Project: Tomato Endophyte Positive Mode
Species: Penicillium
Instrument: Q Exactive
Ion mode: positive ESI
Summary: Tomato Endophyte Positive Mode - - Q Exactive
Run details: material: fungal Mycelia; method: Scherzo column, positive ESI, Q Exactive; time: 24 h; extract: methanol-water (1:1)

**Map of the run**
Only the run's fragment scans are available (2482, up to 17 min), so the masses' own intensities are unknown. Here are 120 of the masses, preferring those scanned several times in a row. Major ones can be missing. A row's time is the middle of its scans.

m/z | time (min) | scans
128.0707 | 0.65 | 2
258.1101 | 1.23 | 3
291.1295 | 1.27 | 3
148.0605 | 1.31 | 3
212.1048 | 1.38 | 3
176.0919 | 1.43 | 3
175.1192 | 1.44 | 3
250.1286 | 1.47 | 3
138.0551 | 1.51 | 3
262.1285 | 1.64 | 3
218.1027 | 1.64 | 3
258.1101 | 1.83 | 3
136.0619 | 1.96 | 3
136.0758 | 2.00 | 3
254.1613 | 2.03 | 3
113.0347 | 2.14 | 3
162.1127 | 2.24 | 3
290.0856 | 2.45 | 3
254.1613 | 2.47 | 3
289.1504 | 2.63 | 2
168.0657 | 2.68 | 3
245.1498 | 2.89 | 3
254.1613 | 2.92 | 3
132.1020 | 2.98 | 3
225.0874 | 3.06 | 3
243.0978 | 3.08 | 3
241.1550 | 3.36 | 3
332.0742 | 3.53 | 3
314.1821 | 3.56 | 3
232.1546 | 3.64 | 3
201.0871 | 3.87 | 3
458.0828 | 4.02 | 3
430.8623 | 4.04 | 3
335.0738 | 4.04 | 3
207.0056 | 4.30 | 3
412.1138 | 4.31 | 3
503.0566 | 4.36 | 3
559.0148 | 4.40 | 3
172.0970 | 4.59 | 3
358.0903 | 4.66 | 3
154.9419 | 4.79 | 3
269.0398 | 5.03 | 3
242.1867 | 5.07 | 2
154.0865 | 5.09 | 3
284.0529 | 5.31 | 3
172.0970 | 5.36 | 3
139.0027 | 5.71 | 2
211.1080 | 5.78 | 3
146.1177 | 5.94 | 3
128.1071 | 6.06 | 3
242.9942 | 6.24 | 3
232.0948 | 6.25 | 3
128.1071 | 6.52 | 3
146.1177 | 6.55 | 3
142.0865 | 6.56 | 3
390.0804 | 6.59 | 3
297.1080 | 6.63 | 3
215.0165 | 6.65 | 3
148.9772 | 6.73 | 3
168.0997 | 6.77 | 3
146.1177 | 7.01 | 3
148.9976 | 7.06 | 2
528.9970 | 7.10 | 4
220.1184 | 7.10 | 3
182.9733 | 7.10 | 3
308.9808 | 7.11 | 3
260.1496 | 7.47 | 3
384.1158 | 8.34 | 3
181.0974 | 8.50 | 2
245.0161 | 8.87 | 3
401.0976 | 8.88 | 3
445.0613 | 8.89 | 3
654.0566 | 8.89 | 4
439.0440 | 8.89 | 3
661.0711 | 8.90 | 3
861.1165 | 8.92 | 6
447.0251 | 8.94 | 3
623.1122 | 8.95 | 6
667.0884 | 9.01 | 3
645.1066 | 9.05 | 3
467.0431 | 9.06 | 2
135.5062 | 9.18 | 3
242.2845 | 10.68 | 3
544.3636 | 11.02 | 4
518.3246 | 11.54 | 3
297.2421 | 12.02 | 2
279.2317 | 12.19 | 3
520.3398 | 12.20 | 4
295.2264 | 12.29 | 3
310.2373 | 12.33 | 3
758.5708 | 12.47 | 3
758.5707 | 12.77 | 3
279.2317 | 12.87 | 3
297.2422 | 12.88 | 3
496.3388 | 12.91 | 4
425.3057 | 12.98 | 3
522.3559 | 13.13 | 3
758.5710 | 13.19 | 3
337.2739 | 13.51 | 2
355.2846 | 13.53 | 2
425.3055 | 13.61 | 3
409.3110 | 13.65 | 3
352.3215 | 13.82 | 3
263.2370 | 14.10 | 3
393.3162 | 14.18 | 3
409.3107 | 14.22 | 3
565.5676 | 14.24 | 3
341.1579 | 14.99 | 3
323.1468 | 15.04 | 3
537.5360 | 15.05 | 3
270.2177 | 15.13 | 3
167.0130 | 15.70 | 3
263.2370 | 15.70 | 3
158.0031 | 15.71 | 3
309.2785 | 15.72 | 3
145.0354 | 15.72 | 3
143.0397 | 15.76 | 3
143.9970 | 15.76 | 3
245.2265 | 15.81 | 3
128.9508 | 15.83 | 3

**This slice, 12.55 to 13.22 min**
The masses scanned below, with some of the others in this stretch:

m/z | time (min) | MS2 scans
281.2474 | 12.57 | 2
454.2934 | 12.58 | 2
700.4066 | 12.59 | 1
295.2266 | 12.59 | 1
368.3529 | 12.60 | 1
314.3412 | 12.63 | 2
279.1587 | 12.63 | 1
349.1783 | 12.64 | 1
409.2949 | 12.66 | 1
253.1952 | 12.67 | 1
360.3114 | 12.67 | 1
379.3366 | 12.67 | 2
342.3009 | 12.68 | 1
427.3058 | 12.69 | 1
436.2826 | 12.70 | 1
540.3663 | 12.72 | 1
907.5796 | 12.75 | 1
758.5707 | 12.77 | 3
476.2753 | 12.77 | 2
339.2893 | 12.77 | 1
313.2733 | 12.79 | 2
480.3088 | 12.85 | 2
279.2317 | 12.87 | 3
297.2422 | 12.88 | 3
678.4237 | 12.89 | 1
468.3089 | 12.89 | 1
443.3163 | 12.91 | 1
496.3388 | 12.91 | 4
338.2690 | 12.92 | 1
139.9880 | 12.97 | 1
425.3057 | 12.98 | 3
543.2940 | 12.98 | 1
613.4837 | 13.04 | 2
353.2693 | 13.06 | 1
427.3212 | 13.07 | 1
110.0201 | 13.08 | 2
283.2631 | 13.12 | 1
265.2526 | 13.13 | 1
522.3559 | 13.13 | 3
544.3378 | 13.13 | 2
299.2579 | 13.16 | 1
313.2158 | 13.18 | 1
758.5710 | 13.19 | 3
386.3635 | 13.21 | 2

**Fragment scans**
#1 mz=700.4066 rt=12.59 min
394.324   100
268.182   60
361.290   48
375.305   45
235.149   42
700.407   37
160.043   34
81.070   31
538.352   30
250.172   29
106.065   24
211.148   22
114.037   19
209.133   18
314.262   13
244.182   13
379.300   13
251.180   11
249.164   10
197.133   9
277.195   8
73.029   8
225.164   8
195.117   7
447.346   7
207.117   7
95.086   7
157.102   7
Fragments with one fitting formula: 157.102 C12H13+, 106.065 C7H8N+, 95.086 C7H11+, 81.070 C6H9+, 73.029 C3H5O2+. No formula scored well. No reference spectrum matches.

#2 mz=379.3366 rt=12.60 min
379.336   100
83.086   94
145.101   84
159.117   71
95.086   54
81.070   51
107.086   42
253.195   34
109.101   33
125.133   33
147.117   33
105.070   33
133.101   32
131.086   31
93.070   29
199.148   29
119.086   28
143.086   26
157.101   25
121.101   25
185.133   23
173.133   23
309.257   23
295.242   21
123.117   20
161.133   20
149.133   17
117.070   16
The ion is C28H43+. Estimated probability 1.00. Likely class: Steroids and steroid derivatives.
Possible structures (probability):
  Ergosterol, CC(C)C(C)C=CC(C)C1CCC2C3=CC=C4CC(O)CCC4(C)C3CCC21C as [M+H-H2O]+: 26%
  CC(C)C(C)C=CC(C)C1CCC2C3C(O)C=C4CC(O)CCC4(C)C3CCC12C as [M+H-2H2O]+: 8%
  CC1=C(C=CC2=CCCC3(C)C2CCC3C(C)C=CC(C)C(C)C)CC(O)CC1 as [M+H-H2O]+: 4%
  ergosta-7,22-diene-3beta,6beta-diol, CC(C)C(C)C=CC(C)C1CCC2C3=CC(O)C4CC(O)CCC4(C)C3CCC21C as [M+H-2H2O]+: 3%
  other: 59%
Assigned peaks:
  379.336 C28H43+ precursor
  309.257 C23H33+
  295.242 C22H31+
  253.195 C19H25+
  199.148 C15H19+
  185.133 C14H17+
  173.133 C13H17+
  161.133 C12H17+
  159.117 C12H15+
  157.101 C12H13+
  149.133 C11H17+
  147.117 C11H15+
  145.101 C11H13+
  143.086 C11H11+
  133.101 C10H13+
  131.086 C10H11+
  125.133 C9H17+
  123.117 C9H15+
  121.101 C9H13+
  119.086 C9H11+
  117.070 C9H9+
  109.101 C8H13+
  107.086 C8H11+
  105.070 C8H9+
  95.086 C7H11+
  93.070 C7H9+
  83.086 C6H11+
  81.070 C6H9+

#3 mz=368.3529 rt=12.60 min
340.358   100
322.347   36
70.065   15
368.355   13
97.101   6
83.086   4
The ion is C23H46NO2+. Estimated probability 1.00.
Assigned peaks:
  368.355 C23H46NO2+ precursor
  340.358 C22H46NO+
  322.347 C22H44N+
  97.101 C7H13+
  83.086 C6H11+
  70.065 C4H8N+

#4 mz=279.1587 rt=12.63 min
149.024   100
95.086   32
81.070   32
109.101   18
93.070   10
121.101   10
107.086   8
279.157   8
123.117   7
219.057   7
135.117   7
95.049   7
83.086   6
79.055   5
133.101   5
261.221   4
[M+H]+ of C16H22O4; a weak lead is Dibutyl phthalate, CCCCOC(=O)c1ccccc1C(=O)OCCCC or something close to it. Estimated probability 0.64. Likely class: Benzene and substituted derivatives.
Assigned peaks:
  279.157 C16H23O4+ precursor
  149.024 C8H5O3+
  135.117 C10H15+
  133.101 C10H13+
  123.117 C9H15+
  121.101 C9H13+
  109.101 C8H13+
  107.086 C8H11+
  95.086 C7H11+
  95.049 C6H7O+
  93.070 C7H9+
  83.086 C6H11+
  81.070 C6H9+
  79.055 C6H7+

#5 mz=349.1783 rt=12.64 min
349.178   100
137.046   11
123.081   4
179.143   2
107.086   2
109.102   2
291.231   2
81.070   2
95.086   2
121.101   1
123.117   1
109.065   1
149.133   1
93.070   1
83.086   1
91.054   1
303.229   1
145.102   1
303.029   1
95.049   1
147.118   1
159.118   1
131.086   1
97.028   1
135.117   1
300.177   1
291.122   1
Best ion formula, uncertain: C18H30KO4+. This ion alone may not settle the call. Estimated probability 0.65.
Assigned peaks:
  349.178 C18H30KO4+ precursor
  179.143 C12H19O+
  159.118 C12H15+
  149.133 C11H17+
  147.118 C11H15+
  145.102 C11H13+
  135.117 C10H15+
  131.086 C10H11+
  123.117 C9H15+
  123.081 C8H11O+
  121.101 C9H13+
  109.102 C8H13+
  109.065 C7H9O+
  107.086 C8H11+
  97.028 C5H5O2+
  95.086 C7H11+
  95.049 C6H7O+
  93.070 C7H9+
  91.054 C7H7+
  83.086 C6H11+
  81.070 C6H9+

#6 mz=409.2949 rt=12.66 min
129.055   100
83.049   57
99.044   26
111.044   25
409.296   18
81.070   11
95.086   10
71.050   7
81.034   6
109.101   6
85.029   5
The ion is C24H41O5+. This ion alone may not settle the call. Estimated probability 0.94.
Assigned peaks:
  409.296 C24H41O5+ precursor
  129.055 C6H9O3+
  111.044 C6H7O2+
  109.101 C8H13+
  99.044 C5H7O2+
  95.086 C7H11+
  85.029 C4H5O2+
  83.049 C5H7O+
  81.070 C6H9+
  81.034 C5H5O+
  71.050 C4H7O+

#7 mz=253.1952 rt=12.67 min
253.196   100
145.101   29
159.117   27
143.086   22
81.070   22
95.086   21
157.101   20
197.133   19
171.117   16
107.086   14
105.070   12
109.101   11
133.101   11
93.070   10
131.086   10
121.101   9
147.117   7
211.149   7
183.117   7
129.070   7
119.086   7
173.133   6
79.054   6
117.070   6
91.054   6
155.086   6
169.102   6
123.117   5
The ion is C19H25+. Estimated probability 1.00.
Assigned peaks:
  253.196 C19H25+ precursor
  211.149 C16H19+
  197.133 C15H17+
  183.117 C14H15+
  173.133 C13H17+
  171.117 C13H15+
  169.102 C13H13+
  159.117 C12H15+
  157.101 C12H13+
  155.086 C12H11+
  147.117 C11H15+
  145.101 C11H13+
  143.086 C11H11+
  133.101 C10H13+
  131.086 C10H11+
  129.070 C10H9+
  123.117 C9H15+
  121.101 C9H13+
  119.086 C9H11+
  117.070 C9H9+
  109.101 C8H13+
  107.086 C8H11+
  105.070 C8H9+
  95.086 C7H11+
  93.070 C7H9+
  91.054 C7H7+
  81.070 C6H9+
  79.054 C6H7+

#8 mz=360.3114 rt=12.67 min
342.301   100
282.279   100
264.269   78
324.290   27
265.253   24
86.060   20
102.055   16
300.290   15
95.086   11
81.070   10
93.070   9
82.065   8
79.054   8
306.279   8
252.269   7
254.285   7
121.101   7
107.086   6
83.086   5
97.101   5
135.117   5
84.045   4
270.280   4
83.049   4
[M+H]+ of Cer 20:0;O3, C20H41NO4; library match, given at the level the spectrum supports. Sum composition; the individual chains are not resolved.
Assigned peaks:
  342.301 C20H40NO3+
  324.290 C20H38NO2+
  306.279 C20H36NO+
  300.290 C18H38NO2+
  282.279 C18H36NO+
  270.280 C17H36NO+
  265.253 C18H33O+
  264.269 C18H34N+
  254.285 C17H36N+
  252.269 C17H34N+
  135.117 C10H15+
  121.101 C9H13+
  107.086 C8H11+
  102.055 C4H8NO2+
  97.101 C7H13+
  95.086 C7H11+
  93.070 C7H9+
  86.060 C4H8NO+
  84.045 C4H6NO+
  83.086 C6H11+
  83.049 C5H7O+
  82.065 C5H8N+
  81.070 C6H9+
  79.054 C6H7+

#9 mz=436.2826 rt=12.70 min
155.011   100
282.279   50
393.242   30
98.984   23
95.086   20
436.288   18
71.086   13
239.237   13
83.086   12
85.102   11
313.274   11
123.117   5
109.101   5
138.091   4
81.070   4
Probably LPE 16:0, C21H44NO7P, as [M+H-H2O]+. Estimated probability 0.73.
Assigned peaks:
  393.242 C19H38O6P+
  313.274 C19H37O3+
  282.279 C18H36NO+
  239.237 C16H31O+
  155.011 C3H8O5P+
  138.091 C8H12NO+
  123.117 C9H15+
  109.101 C8H13+
  98.984 H4O4P+
  95.086 C7H11+
  85.102 C6H13+
  83.086 C6H11+
  81.070 C6H9+
  71.086 C5H11+

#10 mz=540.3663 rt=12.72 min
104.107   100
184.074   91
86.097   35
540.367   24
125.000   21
Ion C26H55NO8P+, likely [M+H]+ of C26H54NO8P; structure open. Estimated probability 0.95. Likely class: Glycerophospholipids.
Assigned peaks:
  540.367 C26H55NO8P+ precursor
  184.074 C5H15NO4P+
  125.000 C2H6O4P+
  104.107 C5H14NO+
  86.097 C5H12N+

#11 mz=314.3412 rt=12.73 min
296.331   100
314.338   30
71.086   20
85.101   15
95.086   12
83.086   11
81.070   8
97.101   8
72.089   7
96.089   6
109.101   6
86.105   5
A weak lead: SPB 20:0;O, C20H43NO, [M+H]+. Estimated probability 0.68.
Assigned peaks:
  296.331 C20H42N+
  109.101 C8H13+
  97.101 C7H13+
  95.086 C7H11+
  85.101 C6H13+
  83.086 C6H11+
  81.070 C6H9+
  71.086 C5H11+

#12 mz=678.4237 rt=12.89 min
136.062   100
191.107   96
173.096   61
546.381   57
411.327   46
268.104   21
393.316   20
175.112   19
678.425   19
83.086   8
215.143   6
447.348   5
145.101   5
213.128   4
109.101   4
Losses from the precursor: C5H8O4 to 546.381. Fragments with one fitting formula: 136.062 C5H6N5+, 83.086 C6H11+. Commonly read as 136.062 (protonated adenine), though other structures fit. No formula scored well. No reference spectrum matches.

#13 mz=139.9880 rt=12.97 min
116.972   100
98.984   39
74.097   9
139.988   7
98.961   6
Likely inorganic or metal-containing ion. Estimated probability 0.80.

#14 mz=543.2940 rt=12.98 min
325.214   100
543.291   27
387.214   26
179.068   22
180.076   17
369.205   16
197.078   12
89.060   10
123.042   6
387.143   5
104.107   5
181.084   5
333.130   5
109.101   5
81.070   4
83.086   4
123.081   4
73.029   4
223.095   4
Best ion formula, uncertain: C29H44NaO8+. Estimated probability 0.66.
Assigned peaks:
  543.291 C29H44NaO8+ precursor
  387.214 C21H32NaO5+
  387.143 C19H24NaO7+
  369.205 C21H30NaO4+
  333.130 C16H22NaO6+
  325.214 C20H30NaO2+
  223.095 C10H16NaO4+
  197.078 C8H14NaO4+
  181.084 C8H14NaO3+
  179.068 C8H12NaO3+
  123.081 C8H11O+
  123.042 C5H8NaO2+
  109.101 C8H13+
  83.086 C6H11+
  81.070 C6H9+
  73.029 C3H5O2+

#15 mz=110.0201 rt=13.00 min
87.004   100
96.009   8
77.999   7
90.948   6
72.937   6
Likely inorganic or metal-containing ion. Estimated probability 0.92.

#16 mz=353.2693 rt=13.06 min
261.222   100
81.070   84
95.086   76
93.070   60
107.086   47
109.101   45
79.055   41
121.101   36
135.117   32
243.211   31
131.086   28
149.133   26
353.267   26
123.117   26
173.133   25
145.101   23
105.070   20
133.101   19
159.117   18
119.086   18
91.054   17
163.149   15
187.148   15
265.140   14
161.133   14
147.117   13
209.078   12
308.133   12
A weak lead: MG 18:3, C21H36O4, [M+H]+. Estimated probability 0.56.
Assigned peaks:
  353.267 C21H37O4+ precursor
  261.222 C18H29O+
  243.211 C18H27+
  187.148 C14H19+
  173.133 C13H17+
  163.149 C12H19+
  161.133 C12H17+
  159.117 C12H15+
  149.133 C11H17+
  147.117 C11H15+
  145.101 C11H13+
  135.117 C10H15+
  133.101 C10H13+
  131.086 C10H11+
  123.117 C9H15+
  121.101 C9H13+
  119.086 C9H11+
  109.101 C8H13+
  107.086 C8H11+
  105.070 C8H9+
  95.086 C7H11+
  93.070 C7H9+
  91.054 C7H7+
  81.070 C6H9+
  79.055 C6H7+

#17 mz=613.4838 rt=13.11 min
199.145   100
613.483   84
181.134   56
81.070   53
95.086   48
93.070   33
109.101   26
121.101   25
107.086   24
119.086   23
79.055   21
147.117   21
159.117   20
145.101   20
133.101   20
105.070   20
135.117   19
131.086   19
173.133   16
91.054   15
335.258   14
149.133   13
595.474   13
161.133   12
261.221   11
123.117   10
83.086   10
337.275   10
The ion is C39H65O5+. Estimated probability 0.95.
Assigned peaks:
  613.483 C39H65O5+ precursor
  595.474 C39H63O4+
  337.275 C21H37O3+
  335.258 C21H35O3+
  261.221 C18H29O+
  173.133 C13H17+
  161.133 C12H17+
  159.117 C12H15+
  149.133 C11H17+
  147.117 C11H15+
  145.101 C11H13+
  135.117 C10H15+
  133.101 C10H13+
  131.086 C10H11+
  123.117 C9H15+
  121.101 C9H13+
  119.086 C9H11+
  109.101 C8H13+
  107.086 C8H11+
  105.070 C8H9+
  95.086 C7H11+
  93.070 C7H9+
  91.054 C7H7+
  83.086 C6H11+
  81.070 C6H9+
  79.055 C6H7+

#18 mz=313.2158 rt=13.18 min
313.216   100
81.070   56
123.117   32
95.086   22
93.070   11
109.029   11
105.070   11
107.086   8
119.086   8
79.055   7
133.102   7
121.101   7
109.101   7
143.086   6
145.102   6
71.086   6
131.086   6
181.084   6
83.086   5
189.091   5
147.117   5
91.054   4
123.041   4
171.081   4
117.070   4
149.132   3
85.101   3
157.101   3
Best ion formula, uncertain: C19H30NaO2+. This ion alone may not settle the call. Estimated probability 0.70.
Assigned peaks:
  313.216 C19H30NaO2+ precursor
  157.101 C12H13+
  149.132 C11H17+
  147.117 C11H15+
  145.102 C11H13+
  143.086 C11H11+
  133.102 C10H13+
  131.086 C10H11+
  123.117 C9H15+
  123.041 C5H8NaO2+
  121.101 C9H13+
  119.086 C9H11+
  117.070 C9H9+
  109.101 C8H13+
  109.029 C6H5O2+
  107.086 C8H11+
  105.070 C8H9+
  95.086 C7H11+
  93.070 C7H9+
  91.054 C7H7+
  85.101 C6H13+
  83.086 C6H11+
  81.070 C6H9+
  79.055 C6H7+
  71.086 C5H11+

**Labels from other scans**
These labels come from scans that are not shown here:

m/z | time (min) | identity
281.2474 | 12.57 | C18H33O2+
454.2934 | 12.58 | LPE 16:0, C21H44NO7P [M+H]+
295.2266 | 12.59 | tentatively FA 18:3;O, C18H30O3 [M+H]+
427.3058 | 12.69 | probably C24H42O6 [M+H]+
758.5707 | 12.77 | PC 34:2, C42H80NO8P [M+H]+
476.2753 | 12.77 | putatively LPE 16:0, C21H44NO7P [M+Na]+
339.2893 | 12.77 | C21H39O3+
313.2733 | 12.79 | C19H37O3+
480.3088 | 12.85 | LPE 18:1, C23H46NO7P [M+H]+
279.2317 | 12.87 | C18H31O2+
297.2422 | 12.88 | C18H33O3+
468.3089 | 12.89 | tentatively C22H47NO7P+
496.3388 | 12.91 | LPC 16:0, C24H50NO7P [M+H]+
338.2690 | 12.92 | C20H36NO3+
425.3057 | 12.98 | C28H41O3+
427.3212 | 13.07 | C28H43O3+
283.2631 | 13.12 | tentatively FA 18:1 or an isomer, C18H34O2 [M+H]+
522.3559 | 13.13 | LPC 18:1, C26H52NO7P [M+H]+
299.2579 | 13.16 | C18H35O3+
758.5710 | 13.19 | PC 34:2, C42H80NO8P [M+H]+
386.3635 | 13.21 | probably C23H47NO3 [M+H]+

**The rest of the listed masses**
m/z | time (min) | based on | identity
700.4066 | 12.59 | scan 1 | unknown
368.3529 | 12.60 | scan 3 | C23H46NO2+
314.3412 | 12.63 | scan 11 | tentatively SPB 20:0;O, C20H43NO [M+H]+
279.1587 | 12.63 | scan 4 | tentatively Dibutyl phthalate or an isomer, C16H22O4 [M+H]+, usually a lab contaminant
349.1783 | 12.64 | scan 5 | tentatively C18H30KO4+
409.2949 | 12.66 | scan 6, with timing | probably [M+H-H2O]+ of the molecule that gives 427.3058 (C24H42O6)
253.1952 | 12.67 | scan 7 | C19H25+
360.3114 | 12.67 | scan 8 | putatively Cer 20:0;O3, C20H41NO4 [M+H]+
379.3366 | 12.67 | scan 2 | C28H43+
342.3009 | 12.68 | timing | probably [M+H-H2O]+ of the molecule that gives 360.3114 (putatively Cer 20:0;O3)
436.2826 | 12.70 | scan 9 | likely LPE 16:0, C21H44NO7P [M+H-H2O]+
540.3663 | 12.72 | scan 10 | probably C26H54NO8P [M+H]+
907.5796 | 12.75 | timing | probably [2M+H]+ of the molecule that gives 476.2753 (putatively LPE 16:0)
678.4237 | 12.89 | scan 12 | unknown
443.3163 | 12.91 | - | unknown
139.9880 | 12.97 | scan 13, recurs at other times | probably an inorganic or metal-containing ion (perhaps background, or a peak's tail)
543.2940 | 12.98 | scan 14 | tentatively C29H44NaO8+
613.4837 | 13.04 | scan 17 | C39H65O5+
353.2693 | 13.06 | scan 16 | tentatively MG 18:3, C21H36O4 [M+H]+
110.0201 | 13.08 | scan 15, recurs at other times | probably an inorganic or metal-containing ion (perhaps background, or a peak's tail)
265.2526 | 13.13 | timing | probably [M+H-H2O]+ of the molecule that gives 283.2631 (tentatively FA 18:1 or an isomer)
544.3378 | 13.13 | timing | probably [M+Na]+ of the molecule that gives 522.3559 (LPC 18:1)
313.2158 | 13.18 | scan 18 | tentatively C19H30NaO2+

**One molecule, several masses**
- At 12.67 min, 2 masses probably come from one molecule, putatively Cer 20:0;O3 (C20H41NO4): 360.3114 [M+H]+ and 342.3009 [M+H-H2O]+.
- At 12.69 min, 2 masses probably come from one molecule, C24H42O6: 427.3058 [M+H]+ and 409.2949 [M+H-H2O]+.
- At 12.77 min, 2 masses probably come from one molecule, putatively LPE 16:0 (C21H44NO7P): 476.2753 [M+Na]+ and 907.5796 [2M+H]+.
- At 13.12 min, 2 masses probably come from one molecule, tentatively FA 18:1 or an isomer (C18H34O2): 283.2631 [M+H]+ and 265.2526 [M+H-H2O]+.
- At 13.13 min, 2 masses probably come from one molecule, LPC 18:1 (C26H52NO7P): 522.3559 [M+H]+ and 544.3378 [M+Na]+.